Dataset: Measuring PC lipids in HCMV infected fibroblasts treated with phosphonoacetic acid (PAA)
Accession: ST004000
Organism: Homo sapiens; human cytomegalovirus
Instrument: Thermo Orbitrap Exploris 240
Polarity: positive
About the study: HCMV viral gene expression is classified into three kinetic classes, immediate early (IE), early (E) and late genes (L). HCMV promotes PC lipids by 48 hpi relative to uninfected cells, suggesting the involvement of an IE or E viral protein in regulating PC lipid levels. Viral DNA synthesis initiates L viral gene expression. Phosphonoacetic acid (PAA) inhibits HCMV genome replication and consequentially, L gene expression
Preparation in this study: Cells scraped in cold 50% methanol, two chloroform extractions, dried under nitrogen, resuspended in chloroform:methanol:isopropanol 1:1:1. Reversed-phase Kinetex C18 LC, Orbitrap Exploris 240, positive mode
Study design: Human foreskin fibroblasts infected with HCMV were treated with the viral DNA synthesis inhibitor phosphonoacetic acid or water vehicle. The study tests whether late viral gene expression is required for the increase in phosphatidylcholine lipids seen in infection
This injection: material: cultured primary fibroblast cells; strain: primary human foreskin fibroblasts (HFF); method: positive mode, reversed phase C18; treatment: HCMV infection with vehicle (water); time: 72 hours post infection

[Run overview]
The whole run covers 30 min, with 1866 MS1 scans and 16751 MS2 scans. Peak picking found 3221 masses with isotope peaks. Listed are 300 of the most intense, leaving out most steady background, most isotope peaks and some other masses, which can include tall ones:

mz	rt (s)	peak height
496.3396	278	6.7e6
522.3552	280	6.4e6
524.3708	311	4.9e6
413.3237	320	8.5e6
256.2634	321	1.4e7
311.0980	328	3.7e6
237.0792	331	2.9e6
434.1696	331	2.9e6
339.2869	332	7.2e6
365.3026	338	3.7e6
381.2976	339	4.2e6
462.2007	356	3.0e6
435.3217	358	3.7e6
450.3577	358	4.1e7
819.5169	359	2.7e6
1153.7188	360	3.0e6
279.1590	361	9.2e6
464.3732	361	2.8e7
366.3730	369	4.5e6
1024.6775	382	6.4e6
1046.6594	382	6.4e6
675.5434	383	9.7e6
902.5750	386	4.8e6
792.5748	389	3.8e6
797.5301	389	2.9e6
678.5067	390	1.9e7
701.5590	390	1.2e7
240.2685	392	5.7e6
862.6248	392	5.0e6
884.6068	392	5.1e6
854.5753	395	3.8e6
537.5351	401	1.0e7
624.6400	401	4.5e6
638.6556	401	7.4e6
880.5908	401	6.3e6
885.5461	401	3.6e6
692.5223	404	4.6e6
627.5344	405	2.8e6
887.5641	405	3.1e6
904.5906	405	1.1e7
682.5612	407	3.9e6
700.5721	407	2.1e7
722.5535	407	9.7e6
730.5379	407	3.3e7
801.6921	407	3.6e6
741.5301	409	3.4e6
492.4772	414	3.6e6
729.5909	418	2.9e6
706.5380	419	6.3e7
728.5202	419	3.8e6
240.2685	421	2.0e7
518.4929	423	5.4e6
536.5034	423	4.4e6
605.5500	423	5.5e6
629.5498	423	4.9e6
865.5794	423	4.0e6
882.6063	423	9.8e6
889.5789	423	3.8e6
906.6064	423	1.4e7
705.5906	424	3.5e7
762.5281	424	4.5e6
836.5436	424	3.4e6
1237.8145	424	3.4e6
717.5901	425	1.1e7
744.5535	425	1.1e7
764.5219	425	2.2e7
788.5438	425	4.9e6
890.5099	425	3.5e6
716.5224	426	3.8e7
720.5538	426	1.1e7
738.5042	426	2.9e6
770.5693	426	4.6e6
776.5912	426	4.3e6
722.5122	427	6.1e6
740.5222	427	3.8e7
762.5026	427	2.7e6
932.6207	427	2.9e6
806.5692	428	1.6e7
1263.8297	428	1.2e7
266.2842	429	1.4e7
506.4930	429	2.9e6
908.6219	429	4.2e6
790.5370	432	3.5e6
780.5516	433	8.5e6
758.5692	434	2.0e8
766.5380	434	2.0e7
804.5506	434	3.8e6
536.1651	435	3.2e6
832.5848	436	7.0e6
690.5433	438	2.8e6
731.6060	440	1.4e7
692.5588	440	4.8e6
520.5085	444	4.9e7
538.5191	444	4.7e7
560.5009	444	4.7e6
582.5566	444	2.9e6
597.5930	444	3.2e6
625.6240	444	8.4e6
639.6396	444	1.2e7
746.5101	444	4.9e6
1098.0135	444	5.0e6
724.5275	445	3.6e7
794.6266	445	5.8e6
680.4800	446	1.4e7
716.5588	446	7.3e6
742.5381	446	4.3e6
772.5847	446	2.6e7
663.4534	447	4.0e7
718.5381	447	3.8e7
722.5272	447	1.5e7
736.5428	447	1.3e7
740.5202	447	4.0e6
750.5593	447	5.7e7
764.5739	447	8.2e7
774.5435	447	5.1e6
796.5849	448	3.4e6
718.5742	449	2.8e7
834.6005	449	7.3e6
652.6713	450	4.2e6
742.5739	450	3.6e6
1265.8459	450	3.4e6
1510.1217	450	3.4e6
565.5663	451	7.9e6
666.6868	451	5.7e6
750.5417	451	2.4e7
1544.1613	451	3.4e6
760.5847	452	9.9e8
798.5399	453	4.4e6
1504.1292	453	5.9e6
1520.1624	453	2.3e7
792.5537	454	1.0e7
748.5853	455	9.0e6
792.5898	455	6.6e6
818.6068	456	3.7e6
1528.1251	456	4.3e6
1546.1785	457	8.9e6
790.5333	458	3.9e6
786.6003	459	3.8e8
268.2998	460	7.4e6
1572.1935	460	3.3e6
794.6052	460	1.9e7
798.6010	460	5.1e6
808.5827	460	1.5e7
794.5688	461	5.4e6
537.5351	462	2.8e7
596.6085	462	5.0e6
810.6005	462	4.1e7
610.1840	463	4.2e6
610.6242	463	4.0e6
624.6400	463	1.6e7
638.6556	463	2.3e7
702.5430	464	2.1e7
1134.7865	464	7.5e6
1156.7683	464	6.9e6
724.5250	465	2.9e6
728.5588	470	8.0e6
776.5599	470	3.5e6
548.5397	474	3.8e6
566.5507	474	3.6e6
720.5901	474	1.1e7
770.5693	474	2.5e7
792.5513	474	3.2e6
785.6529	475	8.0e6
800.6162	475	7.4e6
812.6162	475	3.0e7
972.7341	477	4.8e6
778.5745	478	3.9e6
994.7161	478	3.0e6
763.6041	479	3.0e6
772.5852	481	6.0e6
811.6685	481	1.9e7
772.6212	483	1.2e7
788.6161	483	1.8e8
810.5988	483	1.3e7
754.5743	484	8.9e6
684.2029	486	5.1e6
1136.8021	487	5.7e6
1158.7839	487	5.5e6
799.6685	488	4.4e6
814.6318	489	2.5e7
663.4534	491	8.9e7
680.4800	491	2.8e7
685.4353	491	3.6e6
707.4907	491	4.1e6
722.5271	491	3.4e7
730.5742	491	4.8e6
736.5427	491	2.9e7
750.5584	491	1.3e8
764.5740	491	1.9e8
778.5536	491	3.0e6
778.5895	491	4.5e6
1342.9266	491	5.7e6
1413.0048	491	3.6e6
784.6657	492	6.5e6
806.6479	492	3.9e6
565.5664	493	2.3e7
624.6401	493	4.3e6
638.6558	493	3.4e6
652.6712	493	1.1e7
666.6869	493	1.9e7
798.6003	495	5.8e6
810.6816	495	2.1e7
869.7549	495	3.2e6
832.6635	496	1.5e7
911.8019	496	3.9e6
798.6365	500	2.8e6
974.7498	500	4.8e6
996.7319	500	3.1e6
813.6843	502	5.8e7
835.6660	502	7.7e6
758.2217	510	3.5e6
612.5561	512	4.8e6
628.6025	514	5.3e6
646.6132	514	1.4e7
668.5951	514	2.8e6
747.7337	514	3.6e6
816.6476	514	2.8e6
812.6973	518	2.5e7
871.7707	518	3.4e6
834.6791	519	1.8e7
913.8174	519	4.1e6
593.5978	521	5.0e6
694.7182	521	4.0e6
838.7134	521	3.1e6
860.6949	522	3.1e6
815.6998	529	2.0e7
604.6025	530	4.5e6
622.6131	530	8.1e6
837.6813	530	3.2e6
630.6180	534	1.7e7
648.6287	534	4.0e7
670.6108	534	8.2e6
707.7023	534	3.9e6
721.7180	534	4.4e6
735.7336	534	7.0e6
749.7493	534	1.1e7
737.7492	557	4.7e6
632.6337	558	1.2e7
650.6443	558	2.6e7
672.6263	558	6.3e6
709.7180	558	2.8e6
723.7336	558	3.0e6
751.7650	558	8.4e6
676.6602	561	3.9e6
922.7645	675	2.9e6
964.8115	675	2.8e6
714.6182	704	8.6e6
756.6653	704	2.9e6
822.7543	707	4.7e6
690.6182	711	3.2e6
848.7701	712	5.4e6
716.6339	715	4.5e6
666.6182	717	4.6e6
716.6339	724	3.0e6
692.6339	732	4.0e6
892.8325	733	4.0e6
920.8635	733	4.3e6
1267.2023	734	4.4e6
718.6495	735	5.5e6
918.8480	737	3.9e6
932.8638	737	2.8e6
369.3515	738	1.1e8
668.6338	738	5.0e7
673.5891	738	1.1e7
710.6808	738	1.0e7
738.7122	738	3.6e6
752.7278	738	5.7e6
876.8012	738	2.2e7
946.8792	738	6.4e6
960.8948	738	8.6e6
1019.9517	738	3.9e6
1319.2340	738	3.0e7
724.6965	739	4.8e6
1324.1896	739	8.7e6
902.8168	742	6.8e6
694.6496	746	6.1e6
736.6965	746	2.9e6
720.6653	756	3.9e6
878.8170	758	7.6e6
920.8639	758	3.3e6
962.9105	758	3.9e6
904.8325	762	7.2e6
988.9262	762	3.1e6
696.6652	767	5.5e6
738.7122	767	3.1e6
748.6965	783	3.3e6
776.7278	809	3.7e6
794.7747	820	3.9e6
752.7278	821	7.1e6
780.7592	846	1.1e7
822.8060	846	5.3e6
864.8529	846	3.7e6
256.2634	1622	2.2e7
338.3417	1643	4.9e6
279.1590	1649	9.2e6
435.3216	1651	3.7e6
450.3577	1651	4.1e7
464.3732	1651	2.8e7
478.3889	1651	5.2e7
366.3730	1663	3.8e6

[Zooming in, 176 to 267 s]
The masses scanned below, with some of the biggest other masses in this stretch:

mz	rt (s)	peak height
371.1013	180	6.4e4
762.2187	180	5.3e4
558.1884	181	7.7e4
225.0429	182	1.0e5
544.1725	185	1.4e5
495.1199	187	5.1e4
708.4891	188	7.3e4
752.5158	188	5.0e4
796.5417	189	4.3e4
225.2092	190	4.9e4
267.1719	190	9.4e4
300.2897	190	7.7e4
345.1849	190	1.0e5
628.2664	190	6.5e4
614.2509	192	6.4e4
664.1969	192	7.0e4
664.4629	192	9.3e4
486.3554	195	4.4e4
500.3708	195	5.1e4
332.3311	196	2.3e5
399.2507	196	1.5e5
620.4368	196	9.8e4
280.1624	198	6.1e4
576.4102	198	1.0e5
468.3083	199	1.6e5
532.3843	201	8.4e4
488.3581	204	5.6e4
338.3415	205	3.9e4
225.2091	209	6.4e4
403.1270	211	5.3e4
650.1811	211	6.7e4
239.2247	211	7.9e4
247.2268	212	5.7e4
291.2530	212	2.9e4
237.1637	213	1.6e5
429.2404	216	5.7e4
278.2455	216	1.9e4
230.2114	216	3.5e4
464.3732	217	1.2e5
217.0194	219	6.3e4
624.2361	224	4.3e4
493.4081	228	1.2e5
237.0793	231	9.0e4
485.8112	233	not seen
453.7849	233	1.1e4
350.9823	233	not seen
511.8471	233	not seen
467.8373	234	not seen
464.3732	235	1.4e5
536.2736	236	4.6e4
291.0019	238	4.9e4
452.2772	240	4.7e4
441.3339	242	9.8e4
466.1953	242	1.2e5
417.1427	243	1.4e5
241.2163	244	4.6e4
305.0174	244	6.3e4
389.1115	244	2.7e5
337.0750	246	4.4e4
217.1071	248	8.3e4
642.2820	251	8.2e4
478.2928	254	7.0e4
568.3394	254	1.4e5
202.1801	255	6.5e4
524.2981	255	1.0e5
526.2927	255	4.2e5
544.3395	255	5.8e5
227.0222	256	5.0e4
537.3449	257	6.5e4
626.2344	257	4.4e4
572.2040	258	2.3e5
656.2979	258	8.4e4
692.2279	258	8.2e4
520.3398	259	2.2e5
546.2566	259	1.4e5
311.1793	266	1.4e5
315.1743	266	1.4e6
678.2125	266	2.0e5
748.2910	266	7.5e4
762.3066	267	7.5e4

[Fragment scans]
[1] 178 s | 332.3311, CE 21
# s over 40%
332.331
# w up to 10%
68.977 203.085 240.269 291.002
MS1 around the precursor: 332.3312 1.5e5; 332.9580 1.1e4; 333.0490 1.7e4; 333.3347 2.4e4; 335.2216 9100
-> Ion formula probably C23H42N+.

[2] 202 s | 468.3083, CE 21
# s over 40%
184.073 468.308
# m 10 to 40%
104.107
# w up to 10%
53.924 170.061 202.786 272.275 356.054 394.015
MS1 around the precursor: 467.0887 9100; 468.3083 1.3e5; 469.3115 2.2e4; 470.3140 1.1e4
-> Level 3: LPC 14:0 | C22H46NO7P | [M+H]+.
Fragment ions:
  468.308 precursor
  184.073 C5H15NO4P+
  170.061 C11H8NO+
  104.107 C5H14NO+

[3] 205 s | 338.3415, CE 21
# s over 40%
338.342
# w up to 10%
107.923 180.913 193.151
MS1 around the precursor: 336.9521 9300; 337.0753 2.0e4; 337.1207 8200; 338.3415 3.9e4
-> Ion formula probably C22H44NO+. May be an in-source fragment.

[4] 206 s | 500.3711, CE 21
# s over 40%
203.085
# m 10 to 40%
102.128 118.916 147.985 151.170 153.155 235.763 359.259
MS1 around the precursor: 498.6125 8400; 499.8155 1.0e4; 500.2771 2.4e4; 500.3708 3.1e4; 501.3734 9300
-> Ion formula probably C29H51NNaO4+. Another ion of the same compound would help confirm this. The spectrum may be mixed.

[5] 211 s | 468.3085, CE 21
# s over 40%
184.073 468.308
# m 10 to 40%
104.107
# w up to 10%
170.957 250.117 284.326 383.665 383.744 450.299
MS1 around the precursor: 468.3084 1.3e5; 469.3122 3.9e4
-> Fragments are those of a lysophosphatidylcholine. Mass fits LPC 14:0, C22H46NO7P, as [M+H]+.
Fragment ions:
  468.308 precursor
  450.299 C22H45NO6P+ loss of H2O
  184.073 C5H15NO4P+
  104.107 C5H14NO+

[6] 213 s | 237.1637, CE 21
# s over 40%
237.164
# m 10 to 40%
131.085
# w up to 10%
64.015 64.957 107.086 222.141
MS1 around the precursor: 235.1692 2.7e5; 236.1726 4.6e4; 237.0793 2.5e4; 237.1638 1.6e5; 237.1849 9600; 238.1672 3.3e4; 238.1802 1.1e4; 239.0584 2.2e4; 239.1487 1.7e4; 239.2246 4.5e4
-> Composition C18H21+; not identified further.
Fragment ions:
  237.164 precursor
  131.085 C10H11+
  107.086 C8H11+

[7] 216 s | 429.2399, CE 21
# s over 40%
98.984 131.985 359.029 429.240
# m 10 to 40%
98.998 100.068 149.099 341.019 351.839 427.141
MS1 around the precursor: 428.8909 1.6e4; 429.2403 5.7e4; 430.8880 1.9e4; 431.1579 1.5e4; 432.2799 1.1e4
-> Likely siloxane background ion. A better scan would help confirm this.

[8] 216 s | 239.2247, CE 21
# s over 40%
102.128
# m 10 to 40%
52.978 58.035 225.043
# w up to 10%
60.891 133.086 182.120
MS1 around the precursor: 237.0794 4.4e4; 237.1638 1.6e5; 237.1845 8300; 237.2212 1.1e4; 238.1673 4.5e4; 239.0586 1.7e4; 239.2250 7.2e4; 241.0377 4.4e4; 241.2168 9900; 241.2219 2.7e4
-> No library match. No confident formula.

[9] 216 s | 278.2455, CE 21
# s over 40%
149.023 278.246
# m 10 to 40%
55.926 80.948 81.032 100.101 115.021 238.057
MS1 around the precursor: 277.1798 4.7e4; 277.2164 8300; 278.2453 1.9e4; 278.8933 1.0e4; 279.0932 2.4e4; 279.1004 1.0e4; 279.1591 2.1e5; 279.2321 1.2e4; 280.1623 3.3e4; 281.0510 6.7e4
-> Ion formula probably C16H33NNaO+. Another ion of the same compound would help confirm this.

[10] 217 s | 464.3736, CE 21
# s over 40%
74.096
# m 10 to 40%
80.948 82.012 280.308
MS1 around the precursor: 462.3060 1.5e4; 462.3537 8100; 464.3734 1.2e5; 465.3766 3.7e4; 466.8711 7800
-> Ion formula probably C28H50NO4+.
Fragment ions:
  74.096 C4H12N+

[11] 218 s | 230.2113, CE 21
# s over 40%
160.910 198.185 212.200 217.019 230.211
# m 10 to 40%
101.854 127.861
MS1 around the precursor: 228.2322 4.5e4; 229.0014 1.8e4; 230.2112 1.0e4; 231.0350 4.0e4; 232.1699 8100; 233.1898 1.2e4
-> Ion formula probably C13H28NO2+.
Fragment ions:
  230.211 precursor
  212.200 C13H26NO+ loss of H2O
  198.185 C12H24NO+ loss of CH4O

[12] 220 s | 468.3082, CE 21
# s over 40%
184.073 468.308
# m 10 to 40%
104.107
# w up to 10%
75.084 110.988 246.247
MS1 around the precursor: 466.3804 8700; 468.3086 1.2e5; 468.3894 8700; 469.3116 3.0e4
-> Lipid: LPC 14:0 (C22H46NO7P, [M+H]+). Branching and the place of the chain on the backbone are not determined.
Fragment ions:
  468.308 precursor
  184.073 C5H15NO4P+
  104.107 C5H14NO+

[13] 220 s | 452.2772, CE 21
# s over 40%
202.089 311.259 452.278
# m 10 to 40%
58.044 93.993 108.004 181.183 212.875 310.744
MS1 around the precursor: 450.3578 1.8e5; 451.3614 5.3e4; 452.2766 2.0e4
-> lysophosphatidylethanolamine; LPE 16:1; C21H42NO7P; [M+H]+.
Fragment ions:
  452.278 precursor
  311.259 C19H35O3+
  93.993 C4NO2+

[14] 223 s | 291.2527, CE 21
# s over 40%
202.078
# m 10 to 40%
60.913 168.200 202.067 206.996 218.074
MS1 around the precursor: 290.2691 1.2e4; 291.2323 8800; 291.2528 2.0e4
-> Ion formula probably C16H35O4+. A better scan would help confirm this. Much of the strong signal is not assigned to this ion.

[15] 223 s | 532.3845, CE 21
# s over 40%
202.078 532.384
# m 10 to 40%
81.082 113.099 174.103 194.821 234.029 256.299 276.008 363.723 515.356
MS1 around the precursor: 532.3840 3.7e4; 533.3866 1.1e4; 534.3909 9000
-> [M+NH4]+ of C28H50O8; best candidate, uncertain: CC(C)(C)CC(C)(C)c1ccc(OCCOCCOCCOCCOCCOCCOCCO)cc1. A better scan would help confirm this.
Chance of each structure for C28H50O8 [M+NH4]+:
  CC(C)(C)CC(C)(C)c1ccc(OCCOCCOCCOCCOCCOCCOCCO)cc1 0.62
  CCCCCC(C)(C)c1ccc(OCCOCCOCCOCCOCCOCCOCCO)cc1 0.04
  none of these 0.34
Fragment ions:
  532.384 precursor
  515.356 C28H51O8+ loss of NH3
  256.299 C17H38N+
  202.078 C16H10+•

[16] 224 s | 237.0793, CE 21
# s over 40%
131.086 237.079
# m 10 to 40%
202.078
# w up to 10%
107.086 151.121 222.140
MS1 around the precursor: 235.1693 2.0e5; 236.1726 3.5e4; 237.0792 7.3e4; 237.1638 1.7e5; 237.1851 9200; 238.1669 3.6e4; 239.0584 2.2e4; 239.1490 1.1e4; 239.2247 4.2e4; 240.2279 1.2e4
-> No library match. No confident formula. The spectrum may be mixed.

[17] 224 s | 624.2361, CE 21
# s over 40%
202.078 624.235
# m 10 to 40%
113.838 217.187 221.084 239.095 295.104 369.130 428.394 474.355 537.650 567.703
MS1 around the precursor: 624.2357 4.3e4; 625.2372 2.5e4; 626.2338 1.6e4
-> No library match. No confident formula.

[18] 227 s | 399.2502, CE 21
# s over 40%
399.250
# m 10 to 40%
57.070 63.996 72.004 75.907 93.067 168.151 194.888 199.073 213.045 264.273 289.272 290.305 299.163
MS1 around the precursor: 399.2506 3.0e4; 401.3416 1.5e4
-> [M+H]+ of C18H39O7P; probably Tri(butoxyethyl)phosphate, CCCCOCCOP(=O)(OCCOCCCC)OCCOCCCC or a near isomer.

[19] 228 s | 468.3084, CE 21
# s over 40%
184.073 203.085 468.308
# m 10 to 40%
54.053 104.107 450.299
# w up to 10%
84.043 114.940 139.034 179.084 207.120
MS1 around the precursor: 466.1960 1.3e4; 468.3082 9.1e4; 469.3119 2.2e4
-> LPC 14:0, C22H46NO7P, [M+H]+; lysophosphatidylcholine by its class-specific fragments.
Fragment ions:
  468.308 precursor
  450.299 C22H45NO6P+ loss of H2O
  184.073 C5H15NO4P+
  104.107 C5H14NO+

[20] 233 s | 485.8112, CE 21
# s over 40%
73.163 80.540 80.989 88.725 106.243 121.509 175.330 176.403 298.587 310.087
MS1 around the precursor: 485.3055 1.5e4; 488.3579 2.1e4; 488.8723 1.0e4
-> Likely inorganic or metal-containing ion. A better scan would help confirm this.

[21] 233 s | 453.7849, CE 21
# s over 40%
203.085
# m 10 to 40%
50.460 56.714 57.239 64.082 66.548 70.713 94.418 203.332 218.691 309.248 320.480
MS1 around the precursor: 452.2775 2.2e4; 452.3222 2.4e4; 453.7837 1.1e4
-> Likely inorganic or metal-containing ion. A better scan would help confirm this.

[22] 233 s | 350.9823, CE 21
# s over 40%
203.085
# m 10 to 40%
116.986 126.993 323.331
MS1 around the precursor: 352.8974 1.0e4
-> Likely inorganic or metal-containing ion. A better scan would help confirm this.

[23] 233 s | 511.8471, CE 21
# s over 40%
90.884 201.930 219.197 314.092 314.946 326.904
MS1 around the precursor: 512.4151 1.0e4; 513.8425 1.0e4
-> Likely inorganic or metal-containing ion.

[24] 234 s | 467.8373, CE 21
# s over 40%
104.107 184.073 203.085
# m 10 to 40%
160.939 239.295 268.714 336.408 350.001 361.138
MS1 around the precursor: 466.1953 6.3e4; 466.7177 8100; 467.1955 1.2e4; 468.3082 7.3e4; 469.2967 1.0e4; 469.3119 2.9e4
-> Likely inorganic or metal-containing ion. A better scan would help confirm this.

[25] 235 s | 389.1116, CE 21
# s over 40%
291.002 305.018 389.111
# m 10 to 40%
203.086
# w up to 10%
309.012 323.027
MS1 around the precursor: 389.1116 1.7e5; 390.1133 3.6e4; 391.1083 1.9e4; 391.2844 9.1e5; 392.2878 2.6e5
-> Likely metal adduct ion.

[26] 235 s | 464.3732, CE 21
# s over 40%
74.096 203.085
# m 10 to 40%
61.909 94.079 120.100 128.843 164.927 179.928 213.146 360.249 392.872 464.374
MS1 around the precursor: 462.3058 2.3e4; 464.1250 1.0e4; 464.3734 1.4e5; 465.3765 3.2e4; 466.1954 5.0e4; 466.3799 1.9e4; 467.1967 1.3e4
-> Ion formula probably C28H50NO4+. A better scan would help confirm this.

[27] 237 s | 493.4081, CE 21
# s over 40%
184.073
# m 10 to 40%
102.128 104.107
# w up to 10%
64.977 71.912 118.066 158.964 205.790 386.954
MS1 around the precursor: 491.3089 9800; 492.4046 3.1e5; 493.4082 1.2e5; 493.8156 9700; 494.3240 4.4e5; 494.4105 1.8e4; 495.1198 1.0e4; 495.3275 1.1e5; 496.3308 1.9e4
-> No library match. No confident formula.

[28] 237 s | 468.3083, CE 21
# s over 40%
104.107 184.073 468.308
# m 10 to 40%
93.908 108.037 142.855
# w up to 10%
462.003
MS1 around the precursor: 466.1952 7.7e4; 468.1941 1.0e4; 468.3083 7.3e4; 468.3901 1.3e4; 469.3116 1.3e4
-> lysophosphatidylcholine; LPC 14:0; C22H46NO7P; [M+H]+. Branching and the place of the chain on the backbone are not determined.
Fragment ions:
  468.308 precursor
  184.073 C5H15NO4P+
  104.107 C5H14NO+

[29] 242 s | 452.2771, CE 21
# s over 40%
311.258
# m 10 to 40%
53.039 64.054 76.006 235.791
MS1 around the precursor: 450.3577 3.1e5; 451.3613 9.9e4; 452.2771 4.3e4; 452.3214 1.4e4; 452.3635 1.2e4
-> lysophosphatidylethanolamine; LPE 16:1; C21H42NO7P; [M+H]+.
Fragment ions:
  311.258 C19H35O3+
  53.039 C4H5+

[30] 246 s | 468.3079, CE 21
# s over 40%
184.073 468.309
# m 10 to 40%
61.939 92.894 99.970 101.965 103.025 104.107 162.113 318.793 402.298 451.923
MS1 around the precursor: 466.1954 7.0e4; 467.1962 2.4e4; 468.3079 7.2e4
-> Lipid: LPC 14:0 (C22H46NO7P, [M+H]+).
Fragment ions:
  468.309 precursor
  184.073 C5H15NO4P+
  162.113 C7H16NO3+
  104.107 C5H14NO+

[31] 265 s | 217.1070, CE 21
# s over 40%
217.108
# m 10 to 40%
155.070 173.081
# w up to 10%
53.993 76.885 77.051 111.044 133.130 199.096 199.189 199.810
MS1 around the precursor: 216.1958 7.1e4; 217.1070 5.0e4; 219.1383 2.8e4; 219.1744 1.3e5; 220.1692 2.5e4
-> Composition C10H17O5+; not identified further. May be an in-source fragment.
Fragment ions:
  217.108 precursor
  199.096 C10H15O4+ loss of H2O
  173.081 C8H13O4+ loss of C2H4O
  155.070 C8H11O3+ loss of C2H6O2
  111.044 C6H7O2+

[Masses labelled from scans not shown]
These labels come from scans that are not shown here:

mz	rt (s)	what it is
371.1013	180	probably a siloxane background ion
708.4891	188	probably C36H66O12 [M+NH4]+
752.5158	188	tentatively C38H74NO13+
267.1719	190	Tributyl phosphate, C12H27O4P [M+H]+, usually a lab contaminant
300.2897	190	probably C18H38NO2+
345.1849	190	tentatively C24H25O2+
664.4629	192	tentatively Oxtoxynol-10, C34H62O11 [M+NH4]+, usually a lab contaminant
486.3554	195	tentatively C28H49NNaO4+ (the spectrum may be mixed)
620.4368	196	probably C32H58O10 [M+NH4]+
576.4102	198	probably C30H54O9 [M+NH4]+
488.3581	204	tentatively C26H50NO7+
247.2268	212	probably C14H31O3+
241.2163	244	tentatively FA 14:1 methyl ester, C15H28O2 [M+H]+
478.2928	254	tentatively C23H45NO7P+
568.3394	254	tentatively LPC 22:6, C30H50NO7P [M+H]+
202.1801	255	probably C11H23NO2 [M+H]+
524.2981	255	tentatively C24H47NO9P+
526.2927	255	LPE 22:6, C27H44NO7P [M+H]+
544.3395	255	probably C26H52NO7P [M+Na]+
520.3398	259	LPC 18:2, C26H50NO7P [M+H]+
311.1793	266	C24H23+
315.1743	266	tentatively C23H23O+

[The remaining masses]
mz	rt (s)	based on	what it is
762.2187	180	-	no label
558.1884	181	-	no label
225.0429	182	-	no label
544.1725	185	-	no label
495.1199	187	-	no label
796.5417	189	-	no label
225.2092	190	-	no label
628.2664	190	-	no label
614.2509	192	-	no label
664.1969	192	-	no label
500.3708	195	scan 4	tentatively C29H51NNaO4+ (the spectrum may be mixed)
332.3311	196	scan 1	tentatively C23H42N+
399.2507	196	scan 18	likely Tri(butoxyethyl)phosphate or an isomer, C18H39O7P [M+H]+, usually a lab contaminant
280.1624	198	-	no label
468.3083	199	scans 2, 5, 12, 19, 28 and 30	LPC 14:0, C22H46NO7P [M+H]+
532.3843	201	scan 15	tentatively CC(C)(C)CC(C)(C)c1ccc(OCCOCCOCCOCCOCCOCCOCCO)cc1, C28H50O8 [M+NH4]+, usually a lab contaminant
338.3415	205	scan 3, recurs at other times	tentatively C22H44NO+ (perhaps background, or a peak's tail)
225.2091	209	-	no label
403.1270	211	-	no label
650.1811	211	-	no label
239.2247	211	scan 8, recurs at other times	no label (perhaps background, or a peak's tail)
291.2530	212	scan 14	tentatively C16H35O4+ (the spectrum may be mixed)
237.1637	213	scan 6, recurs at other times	C18H21+ (perhaps background, or a peak's tail)
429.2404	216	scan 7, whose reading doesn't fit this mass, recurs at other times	no label (perhaps background, or a peak's tail)
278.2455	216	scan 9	tentatively C16H33NNaO+
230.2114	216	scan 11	tentatively C13H28NO2+
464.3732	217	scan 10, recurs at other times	tentatively C28H50NO4+ (perhaps background, or a peak's tail)
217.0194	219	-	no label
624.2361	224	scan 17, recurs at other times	no label (perhaps background, or a peak's tail)
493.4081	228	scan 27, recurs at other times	no label (perhaps background, or a peak's tail)
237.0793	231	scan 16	no label
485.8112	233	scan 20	probably an inorganic or metal-containing ion (not in the survey scan, so doubtful)
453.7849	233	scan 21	probably an inorganic or metal-containing ion
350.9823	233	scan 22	probably an inorganic or metal-containing ion (not in the survey scan, so doubtful)
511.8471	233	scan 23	probably an inorganic or metal-containing ion (not in the survey scan, so doubtful)
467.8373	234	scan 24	probably an inorganic or metal-containing ion (not in the survey scan, so doubtful)
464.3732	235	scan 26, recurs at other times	tentatively C28H50NO4+ (perhaps background, or a peak's tail)
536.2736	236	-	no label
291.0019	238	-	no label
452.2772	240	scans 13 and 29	LPE 16:1, C21H42NO7P [M+H]+
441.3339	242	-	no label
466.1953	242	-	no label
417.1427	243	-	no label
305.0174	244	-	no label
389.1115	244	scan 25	probably a metal adduct ion
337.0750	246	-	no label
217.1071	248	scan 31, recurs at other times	probably C10H17O5+ (perhaps background, or a peak's tail)
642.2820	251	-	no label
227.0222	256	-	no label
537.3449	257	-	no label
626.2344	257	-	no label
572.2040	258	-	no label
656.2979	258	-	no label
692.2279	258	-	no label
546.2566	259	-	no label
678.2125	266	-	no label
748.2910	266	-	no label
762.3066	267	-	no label